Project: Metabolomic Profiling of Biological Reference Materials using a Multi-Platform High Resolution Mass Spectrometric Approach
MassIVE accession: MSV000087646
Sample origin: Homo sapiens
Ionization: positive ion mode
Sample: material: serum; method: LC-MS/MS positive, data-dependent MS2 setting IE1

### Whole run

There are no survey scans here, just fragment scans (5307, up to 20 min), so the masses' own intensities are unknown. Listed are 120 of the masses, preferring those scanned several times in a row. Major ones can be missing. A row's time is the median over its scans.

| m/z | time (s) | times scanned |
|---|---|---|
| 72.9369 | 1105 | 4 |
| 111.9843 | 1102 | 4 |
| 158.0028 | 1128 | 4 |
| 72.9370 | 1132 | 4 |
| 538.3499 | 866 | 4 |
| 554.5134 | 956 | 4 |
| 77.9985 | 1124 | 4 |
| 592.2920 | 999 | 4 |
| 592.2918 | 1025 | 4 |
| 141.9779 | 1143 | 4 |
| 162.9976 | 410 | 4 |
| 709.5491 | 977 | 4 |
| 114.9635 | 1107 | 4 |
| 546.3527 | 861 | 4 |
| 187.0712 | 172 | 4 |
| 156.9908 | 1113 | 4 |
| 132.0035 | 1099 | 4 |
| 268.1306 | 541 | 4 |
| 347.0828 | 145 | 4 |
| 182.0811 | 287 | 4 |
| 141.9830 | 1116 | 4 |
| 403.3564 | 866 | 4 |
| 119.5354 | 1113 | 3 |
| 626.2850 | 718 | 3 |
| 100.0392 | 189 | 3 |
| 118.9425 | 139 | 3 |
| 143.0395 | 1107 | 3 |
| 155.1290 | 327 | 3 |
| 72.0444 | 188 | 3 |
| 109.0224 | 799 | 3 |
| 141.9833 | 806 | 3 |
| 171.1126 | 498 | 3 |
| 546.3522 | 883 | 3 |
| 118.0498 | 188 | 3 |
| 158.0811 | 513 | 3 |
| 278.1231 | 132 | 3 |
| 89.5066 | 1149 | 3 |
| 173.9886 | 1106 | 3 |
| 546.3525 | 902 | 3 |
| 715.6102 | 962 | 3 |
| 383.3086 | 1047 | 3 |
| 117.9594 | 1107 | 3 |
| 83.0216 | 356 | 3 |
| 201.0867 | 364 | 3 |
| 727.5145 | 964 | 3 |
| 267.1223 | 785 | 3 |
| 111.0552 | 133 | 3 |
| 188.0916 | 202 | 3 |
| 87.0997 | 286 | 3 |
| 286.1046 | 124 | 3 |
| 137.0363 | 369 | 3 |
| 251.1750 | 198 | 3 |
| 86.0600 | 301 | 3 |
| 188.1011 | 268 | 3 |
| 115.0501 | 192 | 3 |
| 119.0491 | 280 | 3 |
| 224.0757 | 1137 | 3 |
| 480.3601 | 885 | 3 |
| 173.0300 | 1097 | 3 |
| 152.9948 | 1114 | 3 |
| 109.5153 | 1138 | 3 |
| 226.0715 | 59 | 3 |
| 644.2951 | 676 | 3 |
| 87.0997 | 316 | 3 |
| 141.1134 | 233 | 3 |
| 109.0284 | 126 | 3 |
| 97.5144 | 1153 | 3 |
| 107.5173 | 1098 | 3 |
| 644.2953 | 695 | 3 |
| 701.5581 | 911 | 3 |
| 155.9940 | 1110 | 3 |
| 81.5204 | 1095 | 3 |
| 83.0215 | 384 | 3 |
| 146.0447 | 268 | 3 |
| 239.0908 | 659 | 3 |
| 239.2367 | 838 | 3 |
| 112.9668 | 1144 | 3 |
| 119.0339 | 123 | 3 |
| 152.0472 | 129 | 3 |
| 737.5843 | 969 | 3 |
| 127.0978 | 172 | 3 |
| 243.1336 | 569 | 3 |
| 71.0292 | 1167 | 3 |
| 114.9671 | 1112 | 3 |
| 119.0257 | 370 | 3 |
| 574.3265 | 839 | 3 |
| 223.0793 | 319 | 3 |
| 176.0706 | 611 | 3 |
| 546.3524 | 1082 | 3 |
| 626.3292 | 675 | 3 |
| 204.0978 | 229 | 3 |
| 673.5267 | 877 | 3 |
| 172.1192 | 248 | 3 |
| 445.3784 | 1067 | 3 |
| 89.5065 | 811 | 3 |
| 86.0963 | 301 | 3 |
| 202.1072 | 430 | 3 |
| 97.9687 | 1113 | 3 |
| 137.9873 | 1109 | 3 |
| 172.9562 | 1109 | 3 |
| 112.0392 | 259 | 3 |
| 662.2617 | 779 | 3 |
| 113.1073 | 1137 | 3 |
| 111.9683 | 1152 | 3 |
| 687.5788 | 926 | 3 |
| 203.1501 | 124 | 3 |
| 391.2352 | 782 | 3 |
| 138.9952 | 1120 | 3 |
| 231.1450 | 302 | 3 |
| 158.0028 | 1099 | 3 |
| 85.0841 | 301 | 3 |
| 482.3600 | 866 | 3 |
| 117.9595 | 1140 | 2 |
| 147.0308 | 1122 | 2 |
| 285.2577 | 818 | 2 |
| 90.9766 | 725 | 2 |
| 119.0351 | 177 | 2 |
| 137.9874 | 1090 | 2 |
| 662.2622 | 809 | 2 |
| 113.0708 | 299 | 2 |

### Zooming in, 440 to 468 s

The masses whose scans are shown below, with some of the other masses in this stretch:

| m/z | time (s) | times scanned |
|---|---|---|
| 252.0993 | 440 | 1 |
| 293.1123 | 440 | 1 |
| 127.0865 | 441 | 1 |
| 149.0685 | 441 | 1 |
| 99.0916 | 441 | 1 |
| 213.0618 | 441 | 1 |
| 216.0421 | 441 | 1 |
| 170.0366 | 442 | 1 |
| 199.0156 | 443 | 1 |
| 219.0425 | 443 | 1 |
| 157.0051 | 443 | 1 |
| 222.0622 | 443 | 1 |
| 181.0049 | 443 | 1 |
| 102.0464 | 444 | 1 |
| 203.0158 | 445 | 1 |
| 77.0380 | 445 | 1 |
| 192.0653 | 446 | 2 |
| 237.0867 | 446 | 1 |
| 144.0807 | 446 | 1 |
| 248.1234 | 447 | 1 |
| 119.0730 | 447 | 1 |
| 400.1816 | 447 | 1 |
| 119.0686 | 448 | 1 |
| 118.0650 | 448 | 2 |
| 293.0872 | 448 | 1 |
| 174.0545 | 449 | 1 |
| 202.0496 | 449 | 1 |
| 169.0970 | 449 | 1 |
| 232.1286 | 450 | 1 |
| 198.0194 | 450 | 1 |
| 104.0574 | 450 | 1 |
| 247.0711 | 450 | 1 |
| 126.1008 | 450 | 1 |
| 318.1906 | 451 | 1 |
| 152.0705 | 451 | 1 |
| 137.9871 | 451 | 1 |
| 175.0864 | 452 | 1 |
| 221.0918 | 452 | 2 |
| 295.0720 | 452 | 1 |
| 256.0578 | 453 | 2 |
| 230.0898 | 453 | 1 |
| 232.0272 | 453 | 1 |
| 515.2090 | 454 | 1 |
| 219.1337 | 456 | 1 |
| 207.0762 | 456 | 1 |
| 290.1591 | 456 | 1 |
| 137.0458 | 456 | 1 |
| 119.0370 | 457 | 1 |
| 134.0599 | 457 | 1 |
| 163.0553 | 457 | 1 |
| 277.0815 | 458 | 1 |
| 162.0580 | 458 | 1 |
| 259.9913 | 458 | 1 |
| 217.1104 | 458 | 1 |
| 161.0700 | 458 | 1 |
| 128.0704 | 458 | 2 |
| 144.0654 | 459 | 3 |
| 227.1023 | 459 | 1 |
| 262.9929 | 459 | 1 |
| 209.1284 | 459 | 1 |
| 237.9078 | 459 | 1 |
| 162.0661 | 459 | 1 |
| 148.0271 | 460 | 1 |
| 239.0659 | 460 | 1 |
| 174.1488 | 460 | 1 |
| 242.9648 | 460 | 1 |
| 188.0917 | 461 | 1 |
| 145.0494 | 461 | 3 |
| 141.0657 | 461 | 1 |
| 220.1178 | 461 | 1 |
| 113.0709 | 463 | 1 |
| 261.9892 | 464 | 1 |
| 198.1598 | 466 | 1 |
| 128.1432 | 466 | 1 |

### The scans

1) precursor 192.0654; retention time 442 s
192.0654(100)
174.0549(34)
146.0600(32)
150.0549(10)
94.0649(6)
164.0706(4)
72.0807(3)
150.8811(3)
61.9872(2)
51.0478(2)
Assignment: The ion is C10H10NO3+. Confidence 1.00.
Fragment ions: 94.0649: C6H8N+ (loss of C4H2O3); 146.0600: C9H8NO+ (loss of CH2O2); 150.0549: C8H8NO2+ (loss of C2H2O); 164.0706: C9H10NO2+ (loss of CO); 174.0549: C10H8NO2+ (loss of H2O); 192.0654: C10H10NO3+ (precursor)

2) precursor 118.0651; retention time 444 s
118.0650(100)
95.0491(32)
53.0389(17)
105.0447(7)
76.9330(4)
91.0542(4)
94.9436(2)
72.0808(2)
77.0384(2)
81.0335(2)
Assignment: Ion formula probably C8H8N+.

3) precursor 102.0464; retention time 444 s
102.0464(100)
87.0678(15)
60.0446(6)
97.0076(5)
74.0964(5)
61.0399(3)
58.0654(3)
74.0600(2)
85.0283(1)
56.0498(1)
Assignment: Not annotated.

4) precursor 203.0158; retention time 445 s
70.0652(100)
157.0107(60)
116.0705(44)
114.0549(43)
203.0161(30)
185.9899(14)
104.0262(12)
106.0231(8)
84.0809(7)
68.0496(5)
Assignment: Precursor loses NH3 to 185.9899, CH2O2 to 157.0107.

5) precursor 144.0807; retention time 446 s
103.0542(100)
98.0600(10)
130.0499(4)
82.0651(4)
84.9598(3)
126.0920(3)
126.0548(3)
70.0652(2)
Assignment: The ion is C10H10N+. Confidence 0.94.
Fragment ions: 103.0542: C8H7+ (loss of C2H3N)

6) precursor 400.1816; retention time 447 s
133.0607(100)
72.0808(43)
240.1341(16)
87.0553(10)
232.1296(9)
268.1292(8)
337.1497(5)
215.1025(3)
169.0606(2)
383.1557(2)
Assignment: C16H26N5O7+; most likely C16H25N5O7 as [M+H]+. No structure assigned. Confidence 0.95. Class: Polypeptides.
Fragment ions: 72.0808: C4H10N+; 87.0553: C3H7N2O+; 133.0607: C4H9N2O3+; 232.1296: C9H18N3O4+; 240.1341: C11H18N3O3+; 268.1292: C12H18N3O4+; 337.1497: C15H21N4O5+ (loss of CH5NO2)

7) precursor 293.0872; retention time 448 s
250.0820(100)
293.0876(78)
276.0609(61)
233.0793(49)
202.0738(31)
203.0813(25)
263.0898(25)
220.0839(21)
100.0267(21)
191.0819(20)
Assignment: C12H13N4O5+; most likely C12H12N4O5 as [M+H]+. No structure assigned. Confidence 0.74.
Fragment ions: 191.0819: C10H11N2O2+; 202.0738: C11H10N2O2+•; 203.0813: C11H11N2O2+ (loss of CH2N2O3); 220.0839: C11H12N2O3+•; 233.0793: C11H11N3O3+•; 250.0820: C11H12N3O4+ (loss of HNCO); 276.0609: C12H10N3O5+ (loss of NH3); 293.0876: C12H13N4O5+ (precursor)

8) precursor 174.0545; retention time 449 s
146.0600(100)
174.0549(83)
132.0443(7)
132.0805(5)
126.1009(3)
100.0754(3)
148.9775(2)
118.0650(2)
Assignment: Likely 2-quinolinecarboxylic acid, O=C(O)c1ccc2ccccc2n1 or a close isomer (C10H7NO2, [M+H]+). Confidence 0.71.
Candidates for C10H7NO2 [M+H]+, with the chance of each: 2-quinolinecarboxylic acid, O=C(O)c1ccc2ccccc2n1 0.18; not listed 0.82
Fragment ions: 132.0443: C8H6NO+ (loss of C2H2O); 146.0600: C9H8NO+ (loss of CO); 174.0549: C10H8NO2+ (precursor)

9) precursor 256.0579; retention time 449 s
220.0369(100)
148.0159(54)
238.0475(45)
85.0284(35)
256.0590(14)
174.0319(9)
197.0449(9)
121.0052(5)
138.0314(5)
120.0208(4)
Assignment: Likely metal adduct ion. Confidence 0.59.

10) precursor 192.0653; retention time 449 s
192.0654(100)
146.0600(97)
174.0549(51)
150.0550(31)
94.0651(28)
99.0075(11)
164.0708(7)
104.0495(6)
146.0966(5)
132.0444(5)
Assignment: The ion is C10H10NO3+. Possibly formed in the source. Confidence 1.00.
Fragment ions: 94.0651: C6H8N+ (loss of C4H2O3); 99.0075: C4H3O3+ (loss of C6H7N); 104.0495: C7H6N+ (loss of C3H4O3); 132.0444: C8H6NO+ (loss of C2H4O2); 146.0600: C9H8NO+ (loss of CH2O2); 150.0550: C8H8NO2+ (loss of C2H2O); 164.0708: C9H10NO2+ (loss of CO); 174.0549: C10H8NO2+ (loss of H2O); 192.0654: C10H10NO3+ (precursor)

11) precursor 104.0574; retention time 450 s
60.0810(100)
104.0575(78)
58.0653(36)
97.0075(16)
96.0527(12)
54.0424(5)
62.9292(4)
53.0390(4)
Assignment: Ion formula probably C8H7+. The selected precursor is its M+1 isotope peak.

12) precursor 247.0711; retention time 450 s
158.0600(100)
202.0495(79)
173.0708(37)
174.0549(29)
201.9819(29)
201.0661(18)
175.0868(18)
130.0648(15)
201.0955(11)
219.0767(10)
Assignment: C12H11N2O4+; most likely C12H10N2O4 as [M+H]+. No structure assigned. Confidence 0.84.
Candidates for C12H10N2O4 [M+H]+, with the chance of each: O=C1NC2(C(=O)O)CCC(=O)N2c2ccccc21 0.15; not listed 0.85
Fragment ions: 130.0648: C9H8N+; 158.0600: C10H8NO+ (loss of C2H3NO3); 173.0708: C10H9N2O+ (loss of C2H2O3); 174.0549: C10H8NO2+ (loss of C2H3NO2); 175.0868: C10H11N2O+ (loss of C2O3); 201.0661: C11H9N2O2+ (loss of CH2O2); 202.0495: C11H8NO3+ (loss of CH3NO); 219.0767: C11H11N2O3+ (loss of CO)

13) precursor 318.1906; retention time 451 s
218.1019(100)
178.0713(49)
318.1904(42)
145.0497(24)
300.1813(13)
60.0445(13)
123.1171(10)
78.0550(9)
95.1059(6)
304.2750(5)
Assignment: Ion formula probably C15H28NO6+. Confidence 0.76.
Fragment ions: 60.0445: C2H6NO+; 78.0550: C2H8NO2+; 123.1171: C9H15+; 145.0497: C6H9O4+; 178.0713: C6H12NO5+; 218.1019: C9H16NO5+; 300.1813: C15H26NO5+ (loss of H2O); 318.1904: C15H28NO6+ (precursor)

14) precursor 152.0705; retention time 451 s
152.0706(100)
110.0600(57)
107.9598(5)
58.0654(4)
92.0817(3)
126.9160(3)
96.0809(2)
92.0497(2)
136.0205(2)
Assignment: The ion is C8H10NO2+. Possibly formed in the source. Confidence 1.00.
Fragment ions: 92.0497: C6H6N+ (loss of C2H4O2); 96.0809: C6H10N+ (loss of C2O2); 110.0600: C6H8NO+ (loss of C2H2O); 152.0706: C8H10NO2+ (precursor)

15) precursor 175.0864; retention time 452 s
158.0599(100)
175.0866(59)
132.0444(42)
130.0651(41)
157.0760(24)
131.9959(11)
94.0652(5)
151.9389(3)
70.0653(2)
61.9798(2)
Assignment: The ion is C10H11N2O+. Possibly formed in the source. Confidence 0.99.
Fragment ions: 94.0652: C6H8N+ (loss of C4H3NO); 130.0651: C9H8N+ (loss of CH3NO); 132.0444: C8H6NO+ (loss of C2H5N); 157.0760: C10H9N2+ (loss of H2O); 158.0599: C10H8NO+ (loss of NH3); 175.0866: C10H11N2O+ (precursor)

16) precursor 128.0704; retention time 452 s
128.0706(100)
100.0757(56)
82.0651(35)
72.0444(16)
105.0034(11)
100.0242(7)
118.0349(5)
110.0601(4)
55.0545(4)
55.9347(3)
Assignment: The ion is C6H10NO2+. Confidence 1.00. Class: Carboxylic acids and derivatives.
Fragment ions: 55.0545: C4H7+ (loss of C2H3NO2); 72.0444: C3H6NO+ (loss of C3H4O); 82.0651: C5H8N+ (loss of CH2O2); 100.0757: C5H10NO+ (loss of CO); 110.0601: C6H8NO+ (loss of H2O); 128.0706: C6H10NO2+ (precursor)

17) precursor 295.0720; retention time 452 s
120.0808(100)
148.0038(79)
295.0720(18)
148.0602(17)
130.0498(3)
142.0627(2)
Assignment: C11H16N2NaO4S+; most likely C11H16N2O4S as [M+Na]+. No structure assigned. Confidence 0.82.
Fragment ions: 120.0808: C8H10N+; 148.0602: C5H10NO4+; 295.0720: C11H16N2NaO4S+ (precursor)

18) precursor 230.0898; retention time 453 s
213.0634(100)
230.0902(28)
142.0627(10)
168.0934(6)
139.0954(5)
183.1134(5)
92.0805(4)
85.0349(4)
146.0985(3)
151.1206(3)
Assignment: [M+H]+ of C10H10F3N3; best candidate, uncertain: 2-[3-(trifluoromethyl)phenyl]-3,4-dihydropyrazol-5-amine, NC1=NN(c2cccc(C(F)(F)F)c2)CC1. Confidence 0.60.
Candidates for C10H10F3N3 [M+H]+, with the chance of each: 2-[3-(trifluoromethyl)phenyl]-3,4-dihydropyrazol-5-amine, NC1=NN(c2cccc(C(F)(F)F)c2)CC1 0.60; not listed 0.40
Fragment ions: 168.0934: C8H11FN3+ (loss of C2F2); 213.0634: C10H8F3N2+ (loss of NH3); 230.0902: C10H11F3N3+ (precursor)

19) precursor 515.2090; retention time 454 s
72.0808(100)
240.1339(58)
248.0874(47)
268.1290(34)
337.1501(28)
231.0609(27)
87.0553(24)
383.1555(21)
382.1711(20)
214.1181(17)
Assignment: C20H31N6O10+; most likely C20H30N6O10 as [M+H]+. No structure assigned. Confidence 0.98. Class: Polypeptides.
Candidates for C20H30N6O10 [M+H]+, with the chance of each: CC(C)C(NC(=O)CNC(=O)C1CCC(=O)N1)C(=O)NC(CC(N)=O)C(=O)NC(CC(=O)O)C(=O)O (in silico) 0.17; not listed 0.83
Fragment ions: 72.0808: C4H10N+; 87.0553: C3H7N2O+; 214.1181: C9H16N3O3+; 231.0609: C8H11N2O6+; 240.1339: C11H18N3O3+; 248.0874: C8H14N3O6+; 268.1290: C12H18N3O4+; 383.1555: C16H23N4O7+

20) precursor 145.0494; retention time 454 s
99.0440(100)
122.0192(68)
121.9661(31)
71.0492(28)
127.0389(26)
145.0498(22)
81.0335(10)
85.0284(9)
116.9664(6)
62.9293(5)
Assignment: The ion is C6H9O4+. Confidence 1.00.
Fragment ions: 71.0492: C4H7O+ (loss of C2H2O3); 81.0335: C5H5O+ (loss of CH2O2 + H2O); 85.0284: C4H5O2+ (loss of C2H4O2); 99.0440: C5H7O2+ (loss of CH2O2); 127.0389: C6H7O3+ (loss of H2O); 145.0498: C6H9O4+ (precursor)

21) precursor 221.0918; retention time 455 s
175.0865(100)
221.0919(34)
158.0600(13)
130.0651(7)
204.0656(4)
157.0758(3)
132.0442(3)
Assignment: The ion is C11H13N2O3+. Confidence 1.00. Class: Indoles and derivatives.
Fragment ions: 130.0651: C9H8N+ (loss of C2H5NO3); 158.0600: C10H8NO+ (loss of CH5NO2); 175.0865: C10H11N2O+ (loss of CH2O2); 204.0656: C11H10NO3+ (loss of NH3); 221.0919: C11H13N2O3+ (precursor)

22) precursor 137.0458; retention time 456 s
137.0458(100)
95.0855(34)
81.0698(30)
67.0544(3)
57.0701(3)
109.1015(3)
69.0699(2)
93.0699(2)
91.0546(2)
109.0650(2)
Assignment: C5H5N4O+; most likely C5H4N4O as [M+H]+. No structure assigned.

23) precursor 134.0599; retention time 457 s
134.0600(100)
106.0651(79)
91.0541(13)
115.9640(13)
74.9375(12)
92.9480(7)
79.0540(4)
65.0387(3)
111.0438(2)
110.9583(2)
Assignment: The ion is C8H8NO+. Possibly formed in the source. Confidence 0.99.
Fragment ions: 79.0540: C6H7+ (loss of C2HNO); 91.0541: C7H7+ (loss of HNCO); 106.0651: C7H8N+ (loss of CO); 134.0600: C8H8NO+ (precursor)

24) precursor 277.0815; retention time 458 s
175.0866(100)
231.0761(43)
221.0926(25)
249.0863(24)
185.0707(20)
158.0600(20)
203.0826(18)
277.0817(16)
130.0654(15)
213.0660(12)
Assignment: The ion is C13H13N2O5+. Confidence 0.94.
Candidates for C13H12N2O5 [M+H]+, with the chance of each: formyl 2-formamido-3-(1-hydroxyindol-3-yl)propanoate, O=CNC(Cc1cn(O)c2ccccc12)C(=O)OC=O 0.07; O=CC(=O)NC(Cc1c[nH]c2ccc(O)cc12)C(=O)O (in silico) 0.07; not listed 0.86
Fragment ions: 130.0654: C9H8N+; 158.0600: C10H8NO+; 175.0866: C10H11N2O+; 185.0707: C11H9N2O+ (loss of C2H4O4); 213.0660: C12H9N2O2+ (loss of CH2O2 + H2O); 221.0926: C11H13N2O3+ (loss of C2O2); 231.0761: C12H11N2O3+ (loss of CH2O2); 249.0863: C12H13N2O4+ (loss of CO); 277.0817: C13H13N2O5+ (precursor)

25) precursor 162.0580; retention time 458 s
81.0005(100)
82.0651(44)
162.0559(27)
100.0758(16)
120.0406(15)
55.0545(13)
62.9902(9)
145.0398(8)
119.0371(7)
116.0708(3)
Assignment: The ion is C6H12NO2S+. Confidence 1.00. Class: Sulfonyls.
Fragment ions: 55.0545: C4H7+; 62.9902: CH3OS+ (loss of C5H9NO); 81.0005: CH5O2S+ (loss of C5H7N); 82.0651: C5H8N+ (loss of CH4O2S); 100.0758: C5H10NO+ (loss of CH2OS)

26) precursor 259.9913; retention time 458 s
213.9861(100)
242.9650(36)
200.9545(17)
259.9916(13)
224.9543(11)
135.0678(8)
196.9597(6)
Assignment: Likely 3-Bromo-tyrosine, NC(Cc1ccc(O)c(Br)c1)C(=O)O (C9H10BrNO3, [M+H]+). Confidence 0.75. Class: Carboxylic acids and derivatives.
Candidates for C9H10BrNO3 [M+H]+, with the chance of each: 3-Bromo-tyrosine, NC(Cc1ccc(O)c(Br)c1)C(=O)O 0.75; not listed 0.25
Fragment ions: 196.9597: C8H6BrO+ (loss of CH5NO2); 200.9545: C7H6BrO2+ (loss of C2H5NO); 213.9861: C8H9BrNO+ (loss of CH2O2); 224.9543: C9H6BrO2+ (loss of H2O + NH3); 242.9650: C9H8BrO3+ (loss of NH3); 259.9916: C9H11BrNO3+ (precursor)

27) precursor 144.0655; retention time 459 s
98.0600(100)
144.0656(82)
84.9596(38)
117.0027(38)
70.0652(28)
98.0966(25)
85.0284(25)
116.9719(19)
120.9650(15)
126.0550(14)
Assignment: The ion is C6H10NO3+. Confidence 0.98.
Fragment ions: 70.0652: C4H8N+ (loss of C2H2O3); 85.0284: C4H5O2+ (loss of C2H5NO); 98.0600: C5H8NO+ (loss of CH2O2); 126.0550: C6H8NO2+ (loss of H2O); 144.0656: C6H10NO3+ (precursor)

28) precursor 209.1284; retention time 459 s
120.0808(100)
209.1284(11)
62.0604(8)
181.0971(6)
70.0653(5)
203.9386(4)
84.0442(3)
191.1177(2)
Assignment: The ion is C11H17N2O2+. Confidence 0.99.
Fragment ions: 62.0604: C2H8NO+; 70.0653: C4H8N+; 120.0808: C8H10N+ (loss of C3H7NO2); 181.0971: C9H13N2O2+ (loss of C2H4); 209.1284: C11H17N2O2+ (precursor)

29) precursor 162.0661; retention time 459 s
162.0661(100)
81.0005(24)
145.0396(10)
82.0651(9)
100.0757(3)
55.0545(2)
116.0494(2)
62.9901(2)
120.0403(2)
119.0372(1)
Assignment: The ion is C8H8N3O+.

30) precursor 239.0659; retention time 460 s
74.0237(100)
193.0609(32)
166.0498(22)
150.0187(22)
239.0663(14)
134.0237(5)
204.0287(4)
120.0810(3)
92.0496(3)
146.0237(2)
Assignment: C10H11N2O5+; most likely C10H10N2O5 as [M+H]+. No structure assigned. Confidence 0.99. Class: Organooxygen compounds.
Candidates for C10H10N2O5 [M+H]+, with the chance of each: 2-amino-4-(2-nitrophenyl)-4-oxobutanoic acid, NC(CC(=O)c1ccccc1[N+](=O)[O-])C(=O)O 0.41; 2-amino-4-(3-nitrophenyl)-4-oxobutanoic acid, NC(CC(=O)c1cccc([N+](=O)[O-])c1)C(=O)O 0.19; not listed 0.40
Fragment ions: 74.0237: C2H4NO2+; 134.0237: C7H4NO2+; 150.0187: C7H4NO3+ (loss of C3H7NO2); 166.0498: C8H8NO3+ (loss of C2H3NO2); 193.0609: C9H9N2O3+ (loss of CH2O2); 204.0287: C10H6NO4+ (loss of H2O + NH3); 239.0663: C10H11N2O5+ (precursor)

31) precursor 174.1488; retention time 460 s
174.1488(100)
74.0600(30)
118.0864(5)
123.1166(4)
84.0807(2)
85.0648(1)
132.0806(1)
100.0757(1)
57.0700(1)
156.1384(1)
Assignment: C9H19NO2, [M+H]+: CC1(C)CC(O)CC(C)(C)N1O or an isomer (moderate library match). Class: Organoheterocyclic compounds > Piperidines.
Fragment ions: 57.0700: C4H9+; 74.0600: C3H8NO+; 85.0648: C5H9O+ (loss of C4H11NO); 100.0757: C5H10NO+ (loss of C4H10O); 118.0864: C5H12NO2+ (loss of C4H8); 174.1488: C9H20NO2+ (precursor)

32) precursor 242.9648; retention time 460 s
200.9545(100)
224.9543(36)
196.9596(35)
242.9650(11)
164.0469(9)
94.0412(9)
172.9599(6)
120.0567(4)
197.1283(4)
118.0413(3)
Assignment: Elutes with scan 26, and the two masses fit one molecule, C9H10BrNO3, as [M+H]+ there and [M+H-NH3]+ here. That would make the ion C9H8BrO3+.
Fragment ions: 172.9599: C6H6BrO+ (loss of C3H2O2); 196.9596: C8H6BrO+ (loss of CH2O2); 200.9545: C7H6BrO2+ (loss of C2H2O); 224.9543: C9H6BrO2+ (loss of H2O); 242.9650: C9H8BrO3+ (precursor)

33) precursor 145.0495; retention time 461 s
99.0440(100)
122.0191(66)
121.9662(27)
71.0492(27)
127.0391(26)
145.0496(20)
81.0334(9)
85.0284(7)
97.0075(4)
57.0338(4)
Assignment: The ion is C6H9O4+. Confidence 1.00.
Fragment ions: 57.0338: C3H5O+ (loss of C3H4O3); 71.0492: C4H7O+ (loss of C2H2O3); 81.0334: C5H5O+ (loss of CH2O2 + H2O); 85.0284: C4H5O2+ (loss of C2H4O2); 99.0440: C5H7O2+ (loss of CH2O2); 127.0391: C6H7O3+ (loss of H2O); 145.0496: C6H9O4+ (precursor)

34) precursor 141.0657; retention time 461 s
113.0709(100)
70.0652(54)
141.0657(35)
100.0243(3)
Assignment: C6H9N2O2+; most likely C6H8N2O2 as [M+H]+. No structure assigned. Confidence 0.90.
Fragment ions: 70.0652: C4H8N+ (loss of C2HNO2); 113.0709: C5H9N2O+ (loss of CO); 141.0657: C6H9N2O2+ (precursor)

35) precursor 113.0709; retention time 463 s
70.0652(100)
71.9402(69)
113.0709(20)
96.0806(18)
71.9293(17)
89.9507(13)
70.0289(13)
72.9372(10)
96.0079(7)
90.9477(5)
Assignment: The ion is C5H9N2O+.

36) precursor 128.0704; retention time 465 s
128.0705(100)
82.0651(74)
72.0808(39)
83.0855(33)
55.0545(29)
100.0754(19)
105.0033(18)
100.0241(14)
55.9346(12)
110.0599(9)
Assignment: The ion is C6H10NO2+. Confidence 1.00. Class: Carboxylic acids and derivatives.
Candidates for C6H11NO3 [M+H-H2O]+, with the chance of each: N-Isobutyrylglycine, CC(C)C(=O)NCC(=O)O 0.06; 2-formamido-3-methylbutanoic acid, CC(C)C(NC=O)C(=O)O 0.04; not listed 0.90
Fragment ions: 55.0545: C4H7+ (loss of C2H3NO2); 72.0808: C4H10N+ (loss of C2O2); 82.0651: C5H8N+ (loss of CH2O2); 100.0754: C5H10NO+ (loss of CO); 110.0599: C6H8NO+ (loss of H2O); 128.0705: C6H10NO2+ (precursor)

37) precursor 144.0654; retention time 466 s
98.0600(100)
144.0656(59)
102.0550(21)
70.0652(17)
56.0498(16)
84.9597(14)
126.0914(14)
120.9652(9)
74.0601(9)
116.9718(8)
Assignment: The ion is C6H10NO3+. Confidence 1.00. Class: Carboxylic acids and derivatives.
Fragment ions: 56.0498: C3H6N+ (loss of C3H4O3); 70.0652: C4H8N+ (loss of C2H2O3); 74.0601: C3H8NO+ (loss of C3H2O2); 98.0600: C5H8NO+ (loss of CH2O2); 102.0550: C4H8NO2+ (loss of C2H2O); 144.0656: C6H10NO3+ (precursor)

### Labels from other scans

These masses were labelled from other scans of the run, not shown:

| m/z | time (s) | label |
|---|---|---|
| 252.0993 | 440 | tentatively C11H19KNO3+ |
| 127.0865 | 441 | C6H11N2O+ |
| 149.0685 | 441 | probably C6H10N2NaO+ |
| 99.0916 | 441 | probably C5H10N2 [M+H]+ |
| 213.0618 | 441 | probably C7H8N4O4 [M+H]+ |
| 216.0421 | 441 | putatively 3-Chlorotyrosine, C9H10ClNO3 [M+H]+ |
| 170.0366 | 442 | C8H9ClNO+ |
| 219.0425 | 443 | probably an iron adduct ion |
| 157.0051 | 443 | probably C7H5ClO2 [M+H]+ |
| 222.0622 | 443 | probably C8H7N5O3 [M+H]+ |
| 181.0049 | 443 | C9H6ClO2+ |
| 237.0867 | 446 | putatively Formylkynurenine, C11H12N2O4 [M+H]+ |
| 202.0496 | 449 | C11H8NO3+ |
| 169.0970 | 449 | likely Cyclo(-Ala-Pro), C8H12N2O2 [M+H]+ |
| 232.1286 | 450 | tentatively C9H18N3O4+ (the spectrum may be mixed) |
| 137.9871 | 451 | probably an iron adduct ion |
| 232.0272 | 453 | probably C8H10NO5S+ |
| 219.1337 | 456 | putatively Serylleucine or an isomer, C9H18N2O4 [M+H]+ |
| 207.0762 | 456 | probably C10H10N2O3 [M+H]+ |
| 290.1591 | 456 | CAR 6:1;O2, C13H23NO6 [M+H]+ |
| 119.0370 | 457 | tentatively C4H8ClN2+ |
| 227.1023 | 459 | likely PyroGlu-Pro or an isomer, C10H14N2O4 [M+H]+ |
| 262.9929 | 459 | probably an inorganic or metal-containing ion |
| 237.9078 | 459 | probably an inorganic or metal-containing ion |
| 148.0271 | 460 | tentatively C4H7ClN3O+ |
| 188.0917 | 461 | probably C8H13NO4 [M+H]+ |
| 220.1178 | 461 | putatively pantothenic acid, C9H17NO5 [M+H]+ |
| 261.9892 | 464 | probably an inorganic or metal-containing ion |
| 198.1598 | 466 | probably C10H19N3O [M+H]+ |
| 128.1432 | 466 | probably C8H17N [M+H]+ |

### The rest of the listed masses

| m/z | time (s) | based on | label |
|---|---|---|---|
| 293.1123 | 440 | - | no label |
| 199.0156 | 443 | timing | probably [M+H-NH3]+ of the molecule that gives 216.0421 (putatively 3-Chlorotyrosine) |
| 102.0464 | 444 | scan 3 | no label |
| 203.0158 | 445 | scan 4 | no label |
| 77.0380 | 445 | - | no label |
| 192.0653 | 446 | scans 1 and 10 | C10H10NO3+ |
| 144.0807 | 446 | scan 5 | C10H10N+ |
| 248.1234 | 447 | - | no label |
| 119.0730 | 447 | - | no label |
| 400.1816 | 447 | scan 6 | probably C16H25N5O7 [M+H]+ |
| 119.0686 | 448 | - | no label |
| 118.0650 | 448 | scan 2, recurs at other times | tentatively C8H8N+ (perhaps background, or a peak's tail) |
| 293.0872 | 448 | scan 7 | probably C12H12N4O5 [M+H]+ |
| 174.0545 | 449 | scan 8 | likely 2-quinolinecarboxylic acid or an isomer, C10H7NO2 [M+H]+ |
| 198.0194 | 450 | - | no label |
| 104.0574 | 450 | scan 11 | perhaps an isotope peak of C8H7+ |
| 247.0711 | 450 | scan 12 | probably C12H10N2O4 [M+H]+ |
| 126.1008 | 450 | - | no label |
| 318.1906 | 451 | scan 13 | tentatively C15H28NO6+ |
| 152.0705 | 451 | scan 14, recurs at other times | C8H10NO2+ (perhaps background, or a peak's tail) |
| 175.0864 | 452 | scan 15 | C10H11N2O+ |
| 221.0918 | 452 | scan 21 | C11H13N2O3+ |
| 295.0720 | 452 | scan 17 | probably C11H16N2O4S [M+Na]+ |
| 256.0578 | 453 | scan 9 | probably a metal adduct ion |
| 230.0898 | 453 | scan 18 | tentatively 2-[3-(trifluoromethyl)phenyl]-3,4-dihydropyrazol-5-amine, C10H10F3N3 [M+H]+ |
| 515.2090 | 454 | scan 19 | probably C20H30N6O10 [M+H]+ |
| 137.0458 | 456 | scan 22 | probably C5H4N4O [M+H]+ |
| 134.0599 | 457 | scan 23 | C8H8NO+ |
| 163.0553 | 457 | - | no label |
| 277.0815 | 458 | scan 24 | C13H13N2O5+ |
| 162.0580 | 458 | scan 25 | C6H12NO2S+ |
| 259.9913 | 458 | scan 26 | likely 3-Bromo-tyrosine, C9H10BrNO3 [M+H]+ |
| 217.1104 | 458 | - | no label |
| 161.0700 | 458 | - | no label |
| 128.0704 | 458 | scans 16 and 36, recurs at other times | C6H10NO2+ (perhaps background, or a peak's tail) |
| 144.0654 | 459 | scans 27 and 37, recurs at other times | C6H10NO3+ (perhaps background, or a peak's tail) |
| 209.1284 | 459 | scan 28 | C11H17N2O2+ |
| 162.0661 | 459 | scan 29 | probably C8H8N3O+ |
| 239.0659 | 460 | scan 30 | probably C10H10N2O5 [M+H]+ |
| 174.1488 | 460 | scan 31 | tentatively CC1(C)CC(O)CC(C)(C)N1O or an isomer, C9H19NO2 [M+H]+ |
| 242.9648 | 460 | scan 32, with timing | probably [M+H-NH3]+ of the molecule that gives 259.9913 (likely 3-Bromo-tyrosine) |
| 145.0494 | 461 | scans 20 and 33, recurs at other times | C6H9O4+ (perhaps background, or a peak's tail) |
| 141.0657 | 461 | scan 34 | probably C6H8N2O2 [M+H]+ |
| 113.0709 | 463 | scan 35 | probably C5H9N2O+ |

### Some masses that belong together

- At 441 s, 2 masses probably come from one molecule, putatively 3-Chlorotyrosine (C9H10ClNO3): 216.0421 [M+H]+ and 199.0156 [M+H-NH3]+.
- At 458 s, 2 masses probably come from one molecule, likely 3-Bromo-tyrosine (C9H10BrNO3): 259.9913 [M+H]+ and 242.9648 [M+H-NH3]+.